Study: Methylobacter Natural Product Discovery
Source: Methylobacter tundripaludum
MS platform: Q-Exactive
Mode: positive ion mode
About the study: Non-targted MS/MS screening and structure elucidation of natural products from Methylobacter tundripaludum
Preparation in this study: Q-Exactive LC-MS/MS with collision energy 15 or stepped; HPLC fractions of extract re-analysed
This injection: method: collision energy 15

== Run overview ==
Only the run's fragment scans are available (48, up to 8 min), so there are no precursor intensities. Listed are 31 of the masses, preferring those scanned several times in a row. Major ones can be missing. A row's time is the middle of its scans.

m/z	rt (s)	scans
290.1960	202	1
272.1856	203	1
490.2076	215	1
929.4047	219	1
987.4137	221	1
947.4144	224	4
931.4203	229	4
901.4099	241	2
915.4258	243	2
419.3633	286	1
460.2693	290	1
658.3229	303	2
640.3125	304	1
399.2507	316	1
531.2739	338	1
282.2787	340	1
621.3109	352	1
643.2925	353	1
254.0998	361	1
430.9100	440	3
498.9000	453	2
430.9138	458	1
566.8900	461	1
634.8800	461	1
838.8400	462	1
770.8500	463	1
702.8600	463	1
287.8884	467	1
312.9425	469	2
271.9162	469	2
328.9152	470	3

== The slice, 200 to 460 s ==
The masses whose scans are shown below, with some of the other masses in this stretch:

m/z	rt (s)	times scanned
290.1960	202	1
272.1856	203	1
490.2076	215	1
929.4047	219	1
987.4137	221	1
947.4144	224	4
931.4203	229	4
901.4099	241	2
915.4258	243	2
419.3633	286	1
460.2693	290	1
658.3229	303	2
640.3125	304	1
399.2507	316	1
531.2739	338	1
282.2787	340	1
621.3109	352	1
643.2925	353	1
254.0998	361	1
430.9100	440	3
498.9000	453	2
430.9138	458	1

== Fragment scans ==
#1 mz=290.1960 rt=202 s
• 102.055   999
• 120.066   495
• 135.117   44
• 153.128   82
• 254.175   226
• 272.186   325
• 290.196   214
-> C14H28NO5+; most likely C14H27NO5 as [M+H]+. No structure assigned.
Structure candidates for C14H27NO5 [M+H]+, most likely first: 3-hydroxydecanoyl homoserine, CCCCCCCC(O)CC(=O)NC(CCO)C(=O)O (in silico), p=12%; something else, p=88%
Annotated peaks: 290.196: precursor; 272.186: C14H26NO4+; 254.175: C14H24NO3+; 153.128: C10H17O+; 135.117: C10H15+; 120.066: C4H10NO3+; 102.055: C4H8NO2+

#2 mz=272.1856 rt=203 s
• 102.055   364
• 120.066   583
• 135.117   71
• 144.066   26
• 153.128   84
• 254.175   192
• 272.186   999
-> Comes out with scan 1, and the two masses fit one molecule, C14H27NO5, as [M+H]+ there and [M+H-H2O]+ here. The ion is then C14H26NO4+.
Annotated peaks: 272.186: precursor; 254.175: C14H24NO3+; 153.128: C10H17O+; 135.117: C10H15+; 120.066: C4H10NO3+; 102.055: C4H8NO2+

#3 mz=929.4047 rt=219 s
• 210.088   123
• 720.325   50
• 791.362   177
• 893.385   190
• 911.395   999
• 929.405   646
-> C46H57N8O13+; most likely C46H56N8O13 as [M+H]+. No structure assigned. A better scan would help confirm this.
Annotated peaks: 929.405: precursor; 911.395: C46H55N8O12+; 893.385: C46H53N8O11+; 210.088: C9H12N3O3+

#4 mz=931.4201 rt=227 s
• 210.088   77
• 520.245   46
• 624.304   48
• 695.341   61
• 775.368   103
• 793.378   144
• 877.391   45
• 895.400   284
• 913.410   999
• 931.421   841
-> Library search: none. No confident formula. Mass differences fit H2O to 913.410, 2 H2O to 895.400.

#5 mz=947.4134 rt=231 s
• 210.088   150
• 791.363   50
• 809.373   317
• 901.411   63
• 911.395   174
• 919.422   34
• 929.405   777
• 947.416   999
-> C46H59N8O14+; most likely C46H58N8O14 as [M+H]+. No structure assigned.
Annotated peaks: 947.416: precursor; 929.405: C46H57N8O13+; 919.422: C45H59N8O13+; 911.395: C46H55N8O12+; 901.411: C45H57N8O12+; 210.088: C9H12N3O3+

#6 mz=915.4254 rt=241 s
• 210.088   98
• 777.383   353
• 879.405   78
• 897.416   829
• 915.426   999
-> C46H59N8O12+; most likely C46H58N8O12 as [M+H]+. No structure assigned.
Structure candidates for C46H58N8O12 [M+H]+, most likely first: CC(C=Cc1ccccc1)=CC=CC(C)C(O)C(O)C1NC(=O)CC(O)CNC(=O)CNC(=O)C(Cc2c[nH]c3ccccc23)NC(=O)CN(C)C(=O)CC2(O)NC(=O)CC2NC(=O)C1O, p=15%; something else, p=85%
Annotated peaks: 915.426: precursor; 897.416: C46H57N8O11+; 879.405: C46H55N8O10+; 210.088: C9H12N3O3+

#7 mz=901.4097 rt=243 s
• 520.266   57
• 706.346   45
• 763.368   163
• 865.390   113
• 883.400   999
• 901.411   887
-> Tentatively CC(C=CC=CC=Cc1ccccc1)C(O)C(O)C1NC(=O)CC(O)CNC(=O)CNC(=O)C(Cc2c[nH]c3ccccc23)NC(=O)CN(C)C(=O)CC2(O)NC(=O)CC2NC(=O)C1O or a related isomer (C45H56N8O12, [M+H]+).
Structure candidates for C45H56N8O12 [M+H]+, most likely first: CC(C=CC=CC=Cc1ccccc1)C(O)C(O)C1NC(=O)CC(O)CNC(=O)CNC(=O)C(Cc2c[nH]c3ccccc23)NC(=O)CN(C)C(=O)CC2(O)NC(=O)CC2NC(=O)C1O, p=40%; something else, p=60%
Annotated peaks: 901.411: precursor; 883.400: C45H55N8O11+; 865.390: C45H53N8O10+

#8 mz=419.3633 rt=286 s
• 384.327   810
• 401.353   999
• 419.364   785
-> C26H47N2O2+; most likely C26H46N2O2 as [M+H]+. No structure assigned.
Structure candidates for C26H46N2O2 [M+H]+, most likely first: N-[[3-(aminomethyl)phenyl]methyl]-12-hydroxyoctadecanamide, CCCCCCC(O)CCCCCCCCCCC(=O)NCc1cccc(CN)c1, p=24%; N-[[3-(aminomethyl)phenyl]methyl]-8-hydroxyoctadecanamide, CCCCCCCCCCC(O)CCCCCCC(=O)NCc1cccc(CN)c1, p=3%; N-[[3-(aminomethyl)phenyl]methyl]-9-hydroxyoctadecanamide, CCCCCCCCCC(O)CCCCCCCC(=O)NCc1cccc(CN)c1, p=3%; something else, p=70%
Annotated peaks: 419.364: precursor; 401.353: C26H45N2O+; 384.327: C26H42NO+

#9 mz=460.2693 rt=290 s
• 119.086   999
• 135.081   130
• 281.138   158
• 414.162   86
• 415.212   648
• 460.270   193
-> Ion formula probably C26H38NO6+.
Annotated peaks: 460.270: precursor; 415.212: C24H31O6+; 281.138: C15H21O5+; 135.081: C9H11O+; 119.086: C9H11+

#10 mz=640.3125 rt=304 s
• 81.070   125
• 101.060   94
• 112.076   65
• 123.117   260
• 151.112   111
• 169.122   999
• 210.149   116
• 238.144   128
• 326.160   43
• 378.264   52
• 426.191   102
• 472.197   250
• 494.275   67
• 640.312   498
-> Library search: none. Tentative formulas, best first: C35H46NO10+, score 0.50. Low-mass fragments fit 169.122 C10H17O2+, 151.112 C10H15O+, 123.117 C9H15+, 112.076 C6H10NO+, 101.060 C5H9O2+, 81.070 C6H9+.

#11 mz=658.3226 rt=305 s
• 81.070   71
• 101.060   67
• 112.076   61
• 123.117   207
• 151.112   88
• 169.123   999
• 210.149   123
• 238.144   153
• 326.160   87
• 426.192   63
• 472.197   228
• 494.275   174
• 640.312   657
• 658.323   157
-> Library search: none. Tentative formulas, best first: C35H48NO11+, score 0.79. Under C35H48NO11+: assigned product ions: 640.312 C35H46NO10+, 494.275 C26H40NO8+, 472.197 C25H30NO8+, 426.192 C24H28NO6+, 326.160 C16H24NO6+, 238.144 C13H20NO3+, 210.149 C12H20NO2+, 169.123 C10H17O2+, 151.112 C10H15O+, 123.117 C9H15+, 112.076 C6H10NO+, 101.060 C5H9O2+, 81.070 C6H9+. Mass differences fit H2O to 640.312.

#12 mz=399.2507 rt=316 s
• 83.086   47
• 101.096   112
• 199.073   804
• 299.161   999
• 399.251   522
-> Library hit: Tri(butoxyethyl)phosphate; C18H39O7P; [M+H]+; CCCCOCCOP(=O)(OCCOCCCC)OCCOCCCC. Could also be CCCCOC(C)OP(=O)(OC(C)OCCCC)OC(C)OCCCC.
Annotated peaks: 399.251: precursor; 299.161: C12H28O6P+; 199.073: C6H16O5P+; 101.096: C6H13O+; 83.086: C6H11+

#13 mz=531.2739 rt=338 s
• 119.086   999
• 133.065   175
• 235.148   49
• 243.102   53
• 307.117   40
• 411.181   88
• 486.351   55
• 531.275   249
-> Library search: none. Tentative formulas, best first: C33H39O6+, score 0.61. Under C33H39O6+: peaks explained: 411.181 C24H27O6+, 307.117 C16H19O6+, 243.102 C15H15O3+, 235.148 C18H19+, 133.065 C9H9O+, 119.086 C9H11+.

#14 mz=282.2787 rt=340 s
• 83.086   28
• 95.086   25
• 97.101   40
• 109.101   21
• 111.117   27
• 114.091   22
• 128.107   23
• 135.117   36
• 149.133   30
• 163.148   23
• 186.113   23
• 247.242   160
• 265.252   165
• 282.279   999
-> A weak lead: FA 18:1 amide, C18H35NO, [M+H]+.
Annotated peaks: 282.279: precursor; 265.252: C18H33O+; 247.242: C18H31+; 149.133: C11H17+; 135.117: C10H15+; 128.107: C7H14NO+; 114.091: C6H12NO+; 111.117: C8H15+; 109.101: C8H13+; 97.101: C7H13+; 95.086: C7H11+; 83.086: C6H11+

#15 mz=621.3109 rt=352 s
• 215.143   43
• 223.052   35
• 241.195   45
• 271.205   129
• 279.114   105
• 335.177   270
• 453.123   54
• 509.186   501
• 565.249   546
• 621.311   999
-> C33H51O7P2+; most likely C33H50O7P2 as [M+H]+. No structure assigned. A better scan would help confirm this.
Structure candidates for C33H50O7P2 [M+H]+, most likely first: CC(C)(C)c1ccc(OP2OCC3(CO2)COP(=O)(Oc2ccc(C(C)(C)C)cc2C(C)(C)C)OC3)c(C(C)(C)C)c1, p=29%; CC(C)(C)c1ccc(OP2(=O)OCC3(CO2)COP(=O)(c2ccc(C(C)(C)C)cc2C(C)(C)C)OC3)c(C(C)(C)C)c1 (in silico), p=3%; something else, p=68%
Annotated peaks: 621.311: precursor; 565.249: C29H43O7P2+; 509.186: C25H35O7P2+; 453.123: C21H27O7P2+; 335.177: C19H28O3P+; 279.114: C15H20O3P+; 271.205: C19H27O+; 241.195: C18H25+; 223.052: C11H12O3P+; 215.143: C15H19O+

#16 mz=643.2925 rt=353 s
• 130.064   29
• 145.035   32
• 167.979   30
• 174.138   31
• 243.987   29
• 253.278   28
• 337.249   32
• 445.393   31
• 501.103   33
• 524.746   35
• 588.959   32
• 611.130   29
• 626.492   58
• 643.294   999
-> Appears at about the same time as scan 15, and together they fit one molecule, C33H50O7P2, as [M+H]+ there and [M+Na]+ here. So this ion is probably C33H50NaO7P2+.

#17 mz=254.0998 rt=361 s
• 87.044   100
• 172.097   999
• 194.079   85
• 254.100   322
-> Ion formula probably C10H17NNaO5+.
Structure candidates for C10H17NO5 [M+Na]+, most likely first: 2-[acetyl(2-acetyloxyethyl)amino]ethyl acetate, CC(=O)OCCN(CCOC(C)=O)C(C)=O, p=41%; something else, p=59%
Annotated peaks: 254.100: precursor; 194.079: C8H13NNaO3+; 172.097: C8H14NO3+; 87.044: C4H7O2+

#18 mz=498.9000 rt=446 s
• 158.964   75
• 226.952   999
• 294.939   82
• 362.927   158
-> Likely salt cluster ion.

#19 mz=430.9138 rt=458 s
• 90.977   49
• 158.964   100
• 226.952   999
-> Likely salt cluster ion.

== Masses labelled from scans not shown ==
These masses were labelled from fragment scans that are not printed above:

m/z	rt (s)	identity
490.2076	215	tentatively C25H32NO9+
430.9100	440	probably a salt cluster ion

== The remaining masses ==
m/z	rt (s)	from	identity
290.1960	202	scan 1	probably C14H27NO5 [M+H]+
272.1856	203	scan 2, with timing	probably [M+H-H2O]+ of the molecule that gives 290.1960 (C14H27NO5)
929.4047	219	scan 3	probably C46H56N8O13 [M+H]+
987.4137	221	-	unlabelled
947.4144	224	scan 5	probably C46H58N8O14 [M+H]+
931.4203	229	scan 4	unlabelled
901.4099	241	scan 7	tentatively CC(C=CC=CC=Cc1ccccc1)C(O)C(O)C1NC(=O)CC(O)CNC(=O)CNC(=O)C(Cc2c[nH]c3ccccc23)NC(=O)CN(C)C(=O)CC2(O)NC(=O)CC2NC(=O)C1O or an isomer, C45H56N8O12 [M+H]+
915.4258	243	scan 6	probably C46H58N8O12 [M+H]+
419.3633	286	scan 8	probably C26H46N2O2 [M+H]+
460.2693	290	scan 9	tentatively C26H38NO6+
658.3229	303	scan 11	unlabelled
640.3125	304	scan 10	unlabelled
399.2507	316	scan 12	putatively Tri(butoxyethyl)phosphate or an isomer, C18H39O7P [M+H]+, usually a lab contaminant
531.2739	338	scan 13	unlabelled
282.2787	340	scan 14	tentatively FA 18:1 amide, C18H35NO [M+H]+, usually a lab contaminant
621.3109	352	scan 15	probably C33H50O7P2 [M+H]+
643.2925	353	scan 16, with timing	probably [M+Na]+ of the molecule that gives 621.3109 (C33H50O7P2)
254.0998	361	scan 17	tentatively C10H17NNaO5+
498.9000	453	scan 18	probably a salt cluster ion
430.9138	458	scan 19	probably a salt cluster ion

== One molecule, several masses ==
- At 202 s, 2 masses probably come from one molecule, C14H27NO5: 290.1960 [M+H]+ and 272.1856 [M+H-H2O]+.
- At 352 s, 2 masses probably come from one molecule, C33H50O7P2: 621.3109 [M+H]+ and 643.2925 [M+Na]+.